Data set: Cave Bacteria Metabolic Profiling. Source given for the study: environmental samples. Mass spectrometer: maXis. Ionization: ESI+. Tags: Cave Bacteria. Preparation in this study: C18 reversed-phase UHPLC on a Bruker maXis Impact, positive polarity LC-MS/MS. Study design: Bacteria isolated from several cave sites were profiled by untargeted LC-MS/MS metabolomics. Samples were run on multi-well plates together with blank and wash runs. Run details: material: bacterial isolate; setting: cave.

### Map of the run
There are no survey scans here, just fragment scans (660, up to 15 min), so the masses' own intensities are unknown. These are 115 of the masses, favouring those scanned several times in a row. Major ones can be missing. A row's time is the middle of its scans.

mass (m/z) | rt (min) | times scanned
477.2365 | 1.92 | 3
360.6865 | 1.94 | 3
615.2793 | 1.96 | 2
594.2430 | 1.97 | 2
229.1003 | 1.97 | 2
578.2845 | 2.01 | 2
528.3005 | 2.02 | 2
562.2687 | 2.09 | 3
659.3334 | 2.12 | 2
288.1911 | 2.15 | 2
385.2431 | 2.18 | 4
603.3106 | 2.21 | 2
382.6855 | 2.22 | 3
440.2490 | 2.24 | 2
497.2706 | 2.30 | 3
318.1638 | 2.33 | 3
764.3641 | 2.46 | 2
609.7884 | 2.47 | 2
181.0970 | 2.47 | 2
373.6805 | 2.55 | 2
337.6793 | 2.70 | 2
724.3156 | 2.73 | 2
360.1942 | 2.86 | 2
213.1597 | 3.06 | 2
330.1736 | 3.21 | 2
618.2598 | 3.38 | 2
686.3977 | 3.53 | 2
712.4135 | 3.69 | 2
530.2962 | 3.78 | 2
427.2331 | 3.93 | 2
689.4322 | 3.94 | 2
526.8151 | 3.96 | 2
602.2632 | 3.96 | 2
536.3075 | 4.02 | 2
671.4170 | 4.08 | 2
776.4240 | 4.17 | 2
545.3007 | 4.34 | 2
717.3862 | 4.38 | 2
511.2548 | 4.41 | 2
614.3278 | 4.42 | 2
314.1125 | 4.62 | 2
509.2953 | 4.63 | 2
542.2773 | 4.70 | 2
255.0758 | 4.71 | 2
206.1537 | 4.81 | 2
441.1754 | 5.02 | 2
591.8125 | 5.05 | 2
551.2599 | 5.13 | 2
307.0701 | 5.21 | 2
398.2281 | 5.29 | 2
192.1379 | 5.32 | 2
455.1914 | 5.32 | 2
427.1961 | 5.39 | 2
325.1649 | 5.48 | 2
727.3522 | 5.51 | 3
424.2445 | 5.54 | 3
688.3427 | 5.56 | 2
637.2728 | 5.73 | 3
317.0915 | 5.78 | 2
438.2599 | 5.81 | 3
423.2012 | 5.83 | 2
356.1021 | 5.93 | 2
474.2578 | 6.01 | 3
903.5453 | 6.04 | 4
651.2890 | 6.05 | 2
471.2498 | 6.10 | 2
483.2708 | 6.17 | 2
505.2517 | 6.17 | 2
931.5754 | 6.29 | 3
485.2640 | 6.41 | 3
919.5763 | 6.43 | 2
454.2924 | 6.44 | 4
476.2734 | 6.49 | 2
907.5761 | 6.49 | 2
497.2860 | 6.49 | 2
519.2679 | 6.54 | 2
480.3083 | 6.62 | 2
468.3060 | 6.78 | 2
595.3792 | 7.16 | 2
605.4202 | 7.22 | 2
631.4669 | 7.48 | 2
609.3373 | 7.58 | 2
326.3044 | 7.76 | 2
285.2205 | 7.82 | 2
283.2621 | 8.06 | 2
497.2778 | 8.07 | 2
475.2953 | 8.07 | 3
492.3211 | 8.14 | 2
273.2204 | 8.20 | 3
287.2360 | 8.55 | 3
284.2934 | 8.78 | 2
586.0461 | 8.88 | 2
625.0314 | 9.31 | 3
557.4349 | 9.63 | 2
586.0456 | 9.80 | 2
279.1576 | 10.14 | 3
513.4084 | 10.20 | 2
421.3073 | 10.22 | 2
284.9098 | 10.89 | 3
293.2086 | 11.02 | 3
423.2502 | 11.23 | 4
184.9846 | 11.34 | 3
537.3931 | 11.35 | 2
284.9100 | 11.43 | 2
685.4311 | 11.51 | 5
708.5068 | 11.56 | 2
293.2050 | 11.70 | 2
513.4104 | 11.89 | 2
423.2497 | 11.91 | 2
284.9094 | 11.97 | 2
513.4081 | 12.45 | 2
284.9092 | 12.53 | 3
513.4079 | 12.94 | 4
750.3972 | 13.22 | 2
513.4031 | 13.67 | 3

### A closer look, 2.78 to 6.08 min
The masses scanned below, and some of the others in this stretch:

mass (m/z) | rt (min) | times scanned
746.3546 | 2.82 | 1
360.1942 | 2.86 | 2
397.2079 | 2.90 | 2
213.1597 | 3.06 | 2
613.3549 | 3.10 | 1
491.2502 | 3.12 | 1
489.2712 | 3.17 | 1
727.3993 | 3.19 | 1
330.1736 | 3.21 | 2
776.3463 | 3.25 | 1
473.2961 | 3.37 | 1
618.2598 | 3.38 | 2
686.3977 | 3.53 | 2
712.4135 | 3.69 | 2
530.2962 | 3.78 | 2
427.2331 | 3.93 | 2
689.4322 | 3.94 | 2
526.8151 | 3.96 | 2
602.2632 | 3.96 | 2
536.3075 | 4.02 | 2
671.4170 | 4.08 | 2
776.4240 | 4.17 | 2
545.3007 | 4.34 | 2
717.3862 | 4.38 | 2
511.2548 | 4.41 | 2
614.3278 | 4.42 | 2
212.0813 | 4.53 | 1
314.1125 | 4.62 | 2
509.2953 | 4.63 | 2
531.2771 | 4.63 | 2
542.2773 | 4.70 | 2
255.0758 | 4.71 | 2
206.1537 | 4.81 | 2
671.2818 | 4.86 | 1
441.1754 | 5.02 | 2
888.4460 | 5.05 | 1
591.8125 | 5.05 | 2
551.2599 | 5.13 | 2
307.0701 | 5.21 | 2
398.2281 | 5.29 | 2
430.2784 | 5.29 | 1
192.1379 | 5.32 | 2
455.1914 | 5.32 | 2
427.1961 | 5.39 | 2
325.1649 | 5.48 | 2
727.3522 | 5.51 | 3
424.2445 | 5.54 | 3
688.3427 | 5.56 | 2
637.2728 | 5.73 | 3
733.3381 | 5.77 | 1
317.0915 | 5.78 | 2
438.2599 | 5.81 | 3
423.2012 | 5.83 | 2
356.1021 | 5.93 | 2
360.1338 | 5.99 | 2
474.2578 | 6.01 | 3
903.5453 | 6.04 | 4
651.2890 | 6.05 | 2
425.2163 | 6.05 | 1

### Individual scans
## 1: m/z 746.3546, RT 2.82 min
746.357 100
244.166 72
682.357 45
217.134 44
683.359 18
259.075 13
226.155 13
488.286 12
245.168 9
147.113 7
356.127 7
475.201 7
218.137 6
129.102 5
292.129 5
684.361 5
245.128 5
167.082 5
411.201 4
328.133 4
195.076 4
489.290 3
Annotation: C35H52N7O9S+; most likely C35H51N7O9S as [M+H]+. No structure assigned.
Peaks:
  m/z 129.102 C6H13N2O+
  m/z 147.113 C6H15N2O2+
  m/z 167.082 C8H11N2O2+
  m/z 195.076 C9H11N2O3+
  m/z 217.134 C13H17N2O+
  m/z 226.155 C11H20N3O2+
  m/z 244.166 C11H22N3O3+
  m/z 245.128 C14H17N2O2+
  m/z 746.357 precursor
Chance of each structure for C35H51N7O9S [M+H]+:
  CS(=O)CCC(NC(=O)C1CCC(=O)N1)C(=O)N1CCCC1C(=O)NC(Cc1ccccc1)C(=O)N1CCCC1C(=O)NC(CCCCN)C(=O)O (in silico), p=0.20
  other, p=0.80

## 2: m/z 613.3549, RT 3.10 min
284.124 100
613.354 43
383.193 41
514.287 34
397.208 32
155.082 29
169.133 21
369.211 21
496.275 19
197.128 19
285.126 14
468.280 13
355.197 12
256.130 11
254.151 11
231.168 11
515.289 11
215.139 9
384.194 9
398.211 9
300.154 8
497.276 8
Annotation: C28H49N6O9+; most likely C28H48N6O9 as [M+H]+. No structure assigned.
Peaks:
  m/z 155.082 C7H11N2O2+
  m/z 169.133 C9H17N2O+
  m/z 197.128 C10H17N2O2+
  m/z 215.139 C10H19N2O3+
  m/z 231.168 C11H23N2O3+
  m/z 256.130 C11H18N3O4+
  m/z 284.124 C12H18N3O5+
  m/z 468.280 C22H38N5O6+
  m/z 496.275 C23H38N5O7+
  m/z 514.287 C23H40N5O8+
  m/z 613.354 precursor

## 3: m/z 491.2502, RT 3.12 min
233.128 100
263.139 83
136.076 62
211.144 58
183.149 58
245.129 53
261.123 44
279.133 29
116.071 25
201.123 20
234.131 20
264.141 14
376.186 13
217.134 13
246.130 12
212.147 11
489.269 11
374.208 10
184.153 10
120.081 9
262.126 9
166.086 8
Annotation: C24H35N4O7+; most likely C24H34N4O7 as [M+H]+. No structure assigned.
Peaks:
  m/z 116.071 C5H10NO2+
  m/z 120.081 C8H10N+
  m/z 136.076 C8H10NO+
  m/z 166.086 C9H12NO2+
  m/z 183.149 C10H19N2O+
  m/z 201.123 C9H17N2O3+
  m/z 211.144 C11H19N2O2+
  m/z 217.134 C13H17N2O+
  m/z 233.128 C13H17N2O2+
  m/z 245.129 C14H17N2O2+
  m/z 261.123 C14H17N2O3+
  m/z 263.139 C14H19N2O3+
  m/z 374.208 C20H28N3O4+
  m/z 376.186 C19H26N3O5+
Chance of each structure for C24H34N4O7 [M+H]+:
  CC(C)C(NC(=O)C(N)CCC(=O)O)C(=O)N1CCCC1C(=O)NC(Cc1ccccc1)C(=O)O (in silico), p=0.10
  CCC(C)C(NC(=O)C(N)CC(=O)O)C(=O)N1CCCC1C(=O)NC(Cc1ccccc1)C(=O)O, p=0.07
  other, p=0.83

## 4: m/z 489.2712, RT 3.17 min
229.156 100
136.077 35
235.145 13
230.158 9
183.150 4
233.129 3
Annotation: Composition C25H37N4O6+; not identified further.
Peaks:
  m/z 136.077 C8H10NO+
  m/z 235.145 C13H19N2O2+

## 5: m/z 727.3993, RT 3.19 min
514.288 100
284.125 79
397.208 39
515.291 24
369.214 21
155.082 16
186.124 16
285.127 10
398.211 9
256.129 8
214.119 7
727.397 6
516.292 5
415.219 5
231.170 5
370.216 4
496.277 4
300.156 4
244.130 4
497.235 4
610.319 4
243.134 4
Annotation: C32H55N8O11+; most likely C32H54N8O11 as [M+H]+. No structure assigned. Class: Carboxylic acids and derivatives.
Peaks:
  m/z 155.082 C7H11N2O2+
  m/z 186.124 C8H16N3O2+
  m/z 214.119 C9H16N3O3+
  m/z 727.397 precursor
Chance of each structure for C32H54N8O11 [M+H]+:
  CCC(C)C(NC(=O)C(CCC(=O)O)NC(=O)CNC(=O)C1CCCN1C(=O)C(NC(=O)C(N)CC(N)=O)C(C)C)C(=O)NC(C(=O)O)C(C)C (in silico), p=0.08
  CC(C)CC(NC(=O)C(CCC(=O)O)NC(=O)CNC(=O)C1CCCN1C(=O)C(NC(=O)C(N)CC(N)=O)C(C)C)C(=O)NC(C(=O)O)C(C)C (in silico), p=0.03
  other, p=0.89

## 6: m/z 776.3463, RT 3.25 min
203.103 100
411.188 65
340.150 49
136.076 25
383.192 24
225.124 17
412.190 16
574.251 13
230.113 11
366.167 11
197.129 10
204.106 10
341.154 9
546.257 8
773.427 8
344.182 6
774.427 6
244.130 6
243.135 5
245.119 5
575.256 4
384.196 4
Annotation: C35H50N7O13+; most likely C35H49N7O13 as [M+H]+. No structure assigned. Class: Polypeptides.
Peaks:
  m/z 136.076 C8H10NO+
  m/z 197.129 C10H17N2O2+
  m/z 225.124 C11H17N2O3+
Chance of each structure for C35H49N7O13 [M+H]+:
  CC(C)CC(NC(=O)C1CCC(=O)N1)C(=O)NC(CC(=O)O)C(=O)NC(C)C(=O)NC(Cc1ccc(O)cc1)C(=O)N1CCCC1C(=O)NC(CO)C(=O)O (in silico), p=0.10
  other, p=0.90

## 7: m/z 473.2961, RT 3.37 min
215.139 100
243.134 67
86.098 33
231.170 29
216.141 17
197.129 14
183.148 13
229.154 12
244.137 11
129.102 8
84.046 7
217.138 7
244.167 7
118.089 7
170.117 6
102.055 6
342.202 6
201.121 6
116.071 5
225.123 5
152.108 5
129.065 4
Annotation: C22H41N4O7+; most likely C22H40N4O7 as [M+H]+. No structure assigned.
Peaks:
  m/z 84.046 C4H6NO+
  m/z 86.098 C5H12N+
  m/z 102.055 C4H8NO2+
  m/z 116.071 C5H10NO2+
  m/z 129.065 C5H9N2O2+
  m/z 129.102 C6H13N2O+
  m/z 152.108 C9H14NO+
  m/z 170.117 C9H16NO2+
  m/z 183.148 C10H19N2O+
  m/z 197.129 C10H17N2O2+
  m/z 215.139 C10H19N2O3+
  m/z 225.123 C11H17N2O3+
  m/z 229.154 C11H21N2O3+
  m/z 231.170 C11H23N2O3+
  m/z 243.134 C11H19N2O4+
  m/z 342.202 C16H28N3O5+

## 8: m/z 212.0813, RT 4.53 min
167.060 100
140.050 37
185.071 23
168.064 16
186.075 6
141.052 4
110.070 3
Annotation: C12H10N3O+; most likely C12H9N3O as [M+H]+. No structure assigned.
Peaks:
  m/z 140.050 C10H6N+
  m/z 167.060 C11H7N2+
  m/z 185.071 C11H9N2O+
Chance of each structure for C12H9N3O [M+H]+:
  9H-Pyrido[3,4-b]indole-1-carboxamide, NC(=O)c1nccc2c1[nH]c1ccccc12, p=0.32
  9H-pyrido[3,4-b]indole-3-carboxamide, NC(=O)c1cc2c(cn1)[nH]c1ccccc12, p=0.11
  1H-indeno[1,2-b]pyrazine-2-carboxamide, NC(=O)c1cnc2c3ccccc3cc-2[nH]1, p=0.05
  other, p=0.52

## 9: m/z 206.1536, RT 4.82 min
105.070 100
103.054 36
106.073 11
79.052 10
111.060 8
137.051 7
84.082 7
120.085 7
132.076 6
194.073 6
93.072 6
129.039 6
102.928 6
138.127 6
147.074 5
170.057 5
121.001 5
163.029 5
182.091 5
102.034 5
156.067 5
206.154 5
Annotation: Composition C13H20NO+; not identified further.
Peaks:
  m/z 84.082 C5H10N+
  m/z 102.034 C7H4N+
  m/z 103.054 C8H7+
  m/z 105.070 C8H9+
  m/z 138.127 C9H16N+
  m/z 206.154 precursor

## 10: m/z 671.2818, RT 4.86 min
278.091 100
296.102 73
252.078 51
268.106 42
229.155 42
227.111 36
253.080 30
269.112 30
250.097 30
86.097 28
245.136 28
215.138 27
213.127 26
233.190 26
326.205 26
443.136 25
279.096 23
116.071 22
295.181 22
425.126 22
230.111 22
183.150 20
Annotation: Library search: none. Formula: undetermined. Fragments with one fitting formula: 116.071 C5H10NO2+, 86.097 C5H12N+. Possible markers: 86.097 (leucine or isoleucine immonium).

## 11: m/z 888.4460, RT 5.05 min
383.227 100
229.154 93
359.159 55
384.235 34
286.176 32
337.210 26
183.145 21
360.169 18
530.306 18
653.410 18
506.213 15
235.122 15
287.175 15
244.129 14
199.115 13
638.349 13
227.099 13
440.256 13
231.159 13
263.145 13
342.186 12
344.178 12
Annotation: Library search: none. Formula: undetermined.

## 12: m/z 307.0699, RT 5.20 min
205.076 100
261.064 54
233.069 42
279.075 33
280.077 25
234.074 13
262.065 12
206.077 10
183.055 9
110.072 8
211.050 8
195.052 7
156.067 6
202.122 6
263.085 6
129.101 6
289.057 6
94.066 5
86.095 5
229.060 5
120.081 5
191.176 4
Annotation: C17H11N2O4+; most likely C17H10N2O4 as [M+H]+. No structure assigned.
Peaks:
  m/z 183.055 C11H7N2O+
  m/z 205.076 C14H9N2+
  m/z 211.050 C12H7N2O2+
  m/z 261.064 C16H9N2O2+
  m/z 279.075 C16H11N2O3+
Chance of each structure for C17H10N2O4 [M+H]+:
  O=C(O)c1cc2c([nH]c3ccccc32)c(C(=O)c2ccco2)n1 (in silico), p=0.14
  O=Cc1ccc(-c2nc(C(=O)O)cc3c2[nH]c2ccccc23)o1 (in silico), p=0.03
  other, p=0.83

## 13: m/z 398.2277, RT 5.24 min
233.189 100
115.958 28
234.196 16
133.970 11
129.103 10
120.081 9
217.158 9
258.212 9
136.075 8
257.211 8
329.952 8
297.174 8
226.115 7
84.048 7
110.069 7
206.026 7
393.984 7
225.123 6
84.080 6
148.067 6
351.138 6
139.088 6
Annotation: Tentatively the lipid LPE 12:0 (C17H36NO7P, [M+H]+). This scan alone may not settle the call.
Peaks:
  m/z 84.080 C5H10N+
  m/z 120.081 C8H10N+
  m/z 136.075 C8H10NO+
  m/z 217.158 C15H21O+
  m/z 225.123 C9H22O4P+
  m/z 233.189 C16H25O+
  m/z 257.211 C15H29O3+

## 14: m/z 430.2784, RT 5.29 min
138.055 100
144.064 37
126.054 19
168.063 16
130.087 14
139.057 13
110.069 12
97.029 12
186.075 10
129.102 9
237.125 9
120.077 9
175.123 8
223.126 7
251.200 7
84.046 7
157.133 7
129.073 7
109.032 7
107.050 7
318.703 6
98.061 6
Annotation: Ion formula probably C22H40NO7+.
Peaks:
  m/z 84.046 C4H6NO+
  m/z 97.029 C5H5O2+
  m/z 98.061 C5H8NO+
  m/z 107.050 C7H7O+
  m/z 126.054 C6H8NO2+
  m/z 130.087 C6H12NO2+
  m/z 138.055 C7H8NO2+
  m/z 186.075 C8H12NO4+
  m/z 251.200 C16H27O2+

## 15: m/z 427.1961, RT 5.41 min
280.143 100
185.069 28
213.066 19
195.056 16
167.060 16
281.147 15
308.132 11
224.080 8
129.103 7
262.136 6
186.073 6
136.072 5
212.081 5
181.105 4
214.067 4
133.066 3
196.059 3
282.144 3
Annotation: C22H27N4O5+; most likely C22H26N4O5 as [M+H]+. No structure assigned. Class: Carboxylic acids and derivatives.
Peaks:
  m/z 129.103 C6H13N2O+
  m/z 136.072 C3H10N3O3+
  m/z 167.060 C11H7N2+
  m/z 185.069 C11H9N2O+
  m/z 195.056 C12H7N2O+
  m/z 212.081 C12H10N3O+
  m/z 213.066 C12H9N2O2+
  m/z 224.080 C13H10N3O+
  m/z 262.136 C17H16N3+
  m/z 280.143 C17H18N3O+

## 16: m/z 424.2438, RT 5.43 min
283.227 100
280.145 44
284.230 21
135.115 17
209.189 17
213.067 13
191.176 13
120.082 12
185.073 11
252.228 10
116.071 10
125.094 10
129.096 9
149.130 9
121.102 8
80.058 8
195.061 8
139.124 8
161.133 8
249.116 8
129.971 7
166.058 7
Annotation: lysophosphatidylethanolamine; LPE 14:1; C19H38NO7P; [M+H]+. The chain is known only by its carbons and double bonds.
Peaks:
  m/z 116.071 C5H10NO2+
  m/z 120.082 C8H10N+
  m/z 121.102 C9H13+
  m/z 161.133 C12H17+
  m/z 209.189 C14H25O+
  m/z 213.067 C10H14O3P+
  m/z 283.227 C17H31O3+

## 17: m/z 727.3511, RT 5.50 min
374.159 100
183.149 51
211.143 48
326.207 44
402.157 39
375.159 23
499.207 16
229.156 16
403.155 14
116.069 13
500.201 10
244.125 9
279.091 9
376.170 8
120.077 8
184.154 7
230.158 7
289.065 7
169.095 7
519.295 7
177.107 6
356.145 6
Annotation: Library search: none. Formula: undetermined. Fragments with one fitting formula: 116.069 C5H10NO2+.

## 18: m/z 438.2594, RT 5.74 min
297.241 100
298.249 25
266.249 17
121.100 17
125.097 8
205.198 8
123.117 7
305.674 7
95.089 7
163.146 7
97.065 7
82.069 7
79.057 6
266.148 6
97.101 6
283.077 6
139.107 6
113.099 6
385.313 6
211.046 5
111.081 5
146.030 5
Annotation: lysophosphatidylethanolamine; LPE 15:1; C20H40NO7P; [M+H]+.
Peaks:
  m/z 97.065 C6H9O+
  m/z 97.101 C7H13+
  m/z 111.081 C7H11O+
  m/z 121.100 C9H13+
  m/z 123.117 C9H15+
  m/z 125.097 C8H13O+
  m/z 205.198 C15H25+
  m/z 266.249 C17H32NO+
  m/z 297.241 C18H33O3+

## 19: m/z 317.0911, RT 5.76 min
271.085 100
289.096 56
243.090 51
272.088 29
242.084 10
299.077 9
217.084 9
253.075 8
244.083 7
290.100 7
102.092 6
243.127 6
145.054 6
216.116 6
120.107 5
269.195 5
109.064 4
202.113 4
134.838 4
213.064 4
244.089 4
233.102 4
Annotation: C19H13N2O3+; most likely C19H12N2O3 as [M+H]+. No structure assigned.
Peaks:
  m/z 213.064 C12H9N2O2+
  m/z 243.090 C17H11N2+
  m/z 271.085 C18H11N2O+
  m/z 289.096 C18H13N2O2+
Chance of each structure for C19H12N2O3 [M+H]+:
  1-benzoyl-9H-pyrido[3,4-b]indole-3-carboxylic acid, O=C(O)c1cc2c([nH]c3ccccc32)c(C(=O)c2ccccc2)n1, p=0.16
  other, p=0.84

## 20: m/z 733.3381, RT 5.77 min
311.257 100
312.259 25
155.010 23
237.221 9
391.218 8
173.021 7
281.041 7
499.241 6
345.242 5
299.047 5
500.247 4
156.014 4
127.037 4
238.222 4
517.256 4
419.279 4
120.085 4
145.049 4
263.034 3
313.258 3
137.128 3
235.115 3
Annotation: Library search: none. Tentative formulas, best first: C41H53N2O6S2+, score 0.14.

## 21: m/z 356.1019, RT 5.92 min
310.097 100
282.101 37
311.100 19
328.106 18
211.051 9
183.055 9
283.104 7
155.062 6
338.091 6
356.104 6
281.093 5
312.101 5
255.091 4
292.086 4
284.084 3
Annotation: C21H14N3O3+; most likely C21H13N3O3 as [M+H]+. No structure assigned.
Peaks:
  m/z 155.062 C10H7N2+
  m/z 183.055 C11H7N2O+
  m/z 211.051 C12H7N2O2+
  m/z 282.101 C19H12N3+
  m/z 310.097 C20H12N3O+
  m/z 328.106 C20H14N3O2+
  m/z 338.091 C21H12N3O2+
  m/z 356.104 precursor
Chance of each structure for C21H13N3O3 [M+H]+:
  Pityriacitrin B, O=C(O)c1cc2c([nH]c3ccccc32)c(C(=O)c2c[nH]c3ccccc23)n1, p=0.43
  O=C(O)c1cc2c([nH]c3ccccc32)c(=O)c(-c2c[nH]c3ccccc23)n1, p=0.10
  other, p=0.47

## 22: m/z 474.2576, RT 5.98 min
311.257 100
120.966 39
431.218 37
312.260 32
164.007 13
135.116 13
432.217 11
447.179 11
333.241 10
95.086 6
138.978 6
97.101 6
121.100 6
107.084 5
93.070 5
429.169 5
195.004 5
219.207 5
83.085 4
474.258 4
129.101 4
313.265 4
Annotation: Composition C21H42NNaO7P+; not identified further. Class: Glycerophospholipids.
Peaks:
  m/z 93.070 C7H9+
  m/z 95.086 C7H11+
  m/z 97.101 C7H13+
  m/z 138.978 C2H4O5P+
  m/z 164.007 C2H8NNaO4P+
  m/z 333.241 C19H34NaO3+
  m/z 431.218 C19H37NaO7P+
  m/z 432.217 C18H36NNaO7P+
  m/z 474.258 precursor

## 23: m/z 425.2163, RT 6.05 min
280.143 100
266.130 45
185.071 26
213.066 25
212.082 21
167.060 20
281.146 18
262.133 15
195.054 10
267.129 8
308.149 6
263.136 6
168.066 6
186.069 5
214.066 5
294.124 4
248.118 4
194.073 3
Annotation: C23H29N4O4+; most likely C23H28N4O4 as [M+H]+. No structure assigned. Class: Carboxylic acids and derivatives.
Peaks:
  m/z 167.060 C11H7N2+
  m/z 185.071 C11H9N2O+
  m/z 195.054 C12H7N2O+
  m/z 212.082 C12H10N3O+
  m/z 213.066 C12H9N2O2+
  m/z 248.118 C16H14N3+
  m/z 262.133 C17H16N3+
  m/z 266.130 C16H16N3O+
  m/z 280.143 C17H18N3O+
  m/z 294.124 C17H16N3O2+
Chance of each structure for C23H28N4O4 [M+H]+:
  CC(C)CC(NC(=O)c1cc2c(cn1)[nH]c1ccccc12)C(=O)NC(C(=O)O)C(C)C, p=0.22
  CCC(C)C(NC(=O)c1cc2c(cn1)[nH]c1ccccc12)C(=O)NC(C(=O)O)C(C)C, p=0.19
  other, p=0.59

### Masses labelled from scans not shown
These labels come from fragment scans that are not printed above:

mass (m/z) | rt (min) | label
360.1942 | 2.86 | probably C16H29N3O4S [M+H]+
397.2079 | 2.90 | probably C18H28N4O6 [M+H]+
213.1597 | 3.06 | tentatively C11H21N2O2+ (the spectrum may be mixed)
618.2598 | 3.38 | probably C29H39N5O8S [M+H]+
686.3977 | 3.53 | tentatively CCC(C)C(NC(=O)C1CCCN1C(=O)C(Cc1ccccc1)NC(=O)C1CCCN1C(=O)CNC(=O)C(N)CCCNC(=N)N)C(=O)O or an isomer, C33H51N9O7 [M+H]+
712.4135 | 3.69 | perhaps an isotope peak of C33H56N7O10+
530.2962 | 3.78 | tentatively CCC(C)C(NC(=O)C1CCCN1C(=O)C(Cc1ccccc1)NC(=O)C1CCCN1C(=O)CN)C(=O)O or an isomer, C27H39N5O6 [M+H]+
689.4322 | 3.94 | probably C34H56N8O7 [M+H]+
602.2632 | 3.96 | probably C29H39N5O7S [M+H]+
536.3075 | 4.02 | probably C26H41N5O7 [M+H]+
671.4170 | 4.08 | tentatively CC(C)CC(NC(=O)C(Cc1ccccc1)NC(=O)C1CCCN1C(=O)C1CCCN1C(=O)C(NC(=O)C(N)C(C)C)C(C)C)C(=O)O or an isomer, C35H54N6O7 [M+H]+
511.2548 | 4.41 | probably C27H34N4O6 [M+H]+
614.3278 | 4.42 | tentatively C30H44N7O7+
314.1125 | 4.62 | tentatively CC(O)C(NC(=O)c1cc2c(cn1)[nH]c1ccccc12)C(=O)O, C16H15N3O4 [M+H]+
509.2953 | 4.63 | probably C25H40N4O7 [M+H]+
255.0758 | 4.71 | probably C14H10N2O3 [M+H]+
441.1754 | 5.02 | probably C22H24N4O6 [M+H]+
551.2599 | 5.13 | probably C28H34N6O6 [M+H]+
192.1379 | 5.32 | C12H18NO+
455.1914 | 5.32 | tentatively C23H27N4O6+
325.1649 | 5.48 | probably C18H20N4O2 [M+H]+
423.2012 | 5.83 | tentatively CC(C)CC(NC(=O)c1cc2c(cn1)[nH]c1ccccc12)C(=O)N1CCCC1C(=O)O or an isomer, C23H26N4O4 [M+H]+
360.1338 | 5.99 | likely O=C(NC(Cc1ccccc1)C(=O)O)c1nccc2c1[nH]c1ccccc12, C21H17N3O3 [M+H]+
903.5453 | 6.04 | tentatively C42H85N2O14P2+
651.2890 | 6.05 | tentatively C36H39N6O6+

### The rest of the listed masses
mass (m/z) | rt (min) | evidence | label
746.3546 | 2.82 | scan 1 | probably C35H51N7O9S [M+H]+
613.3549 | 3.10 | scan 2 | probably C28H48N6O9 [M+H]+
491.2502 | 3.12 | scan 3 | probably C24H34N4O7 [M+H]+
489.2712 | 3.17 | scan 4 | C25H37N4O6+
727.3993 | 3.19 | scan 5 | probably C32H54N8O11 [M+H]+
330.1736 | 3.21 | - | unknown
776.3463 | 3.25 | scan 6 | probably C35H49N7O13 [M+H]+
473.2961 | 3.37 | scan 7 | probably C22H40N4O7 [M+H]+
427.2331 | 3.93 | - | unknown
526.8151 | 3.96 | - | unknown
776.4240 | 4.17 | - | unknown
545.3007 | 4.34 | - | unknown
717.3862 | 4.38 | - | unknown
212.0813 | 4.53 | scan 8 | probably C12H9N3O [M+H]+
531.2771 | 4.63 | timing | probably [M+Na]+ of the molecule that gives 509.2953 (C25H40N4O7)
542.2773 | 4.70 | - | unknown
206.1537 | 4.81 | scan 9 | C13H20NO+
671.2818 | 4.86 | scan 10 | unknown
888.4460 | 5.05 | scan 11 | unknown
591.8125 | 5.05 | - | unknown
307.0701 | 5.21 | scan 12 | probably C17H10N2O4 [M+H]+
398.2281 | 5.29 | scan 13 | tentatively LPE 12:0, C17H36NO7P [M+H]+, often an added standard
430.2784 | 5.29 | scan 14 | tentatively C22H40NO7+
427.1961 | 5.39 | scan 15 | probably C22H26N4O5 [M+H]+
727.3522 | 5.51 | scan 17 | unknown
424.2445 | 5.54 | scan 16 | LPE 14:1, C19H38NO7P [M+H]+
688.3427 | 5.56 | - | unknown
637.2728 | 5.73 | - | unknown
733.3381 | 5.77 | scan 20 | unknown
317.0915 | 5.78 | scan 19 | probably C19H12N2O3 [M+H]+
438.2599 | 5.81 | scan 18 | LPE 15:1, C20H40NO7P [M+H]+
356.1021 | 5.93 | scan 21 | probably C21H13N3O3 [M+H]+
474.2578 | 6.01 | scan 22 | C21H42NNaO7P+
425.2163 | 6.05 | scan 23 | probably C23H28N4O4 [M+H]+

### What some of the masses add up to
- At 4.63 min, 2 masses probably come from one molecule, C25H40N4O7: 509.2953 [M+H]+ and 531.2771 [M+Na]+.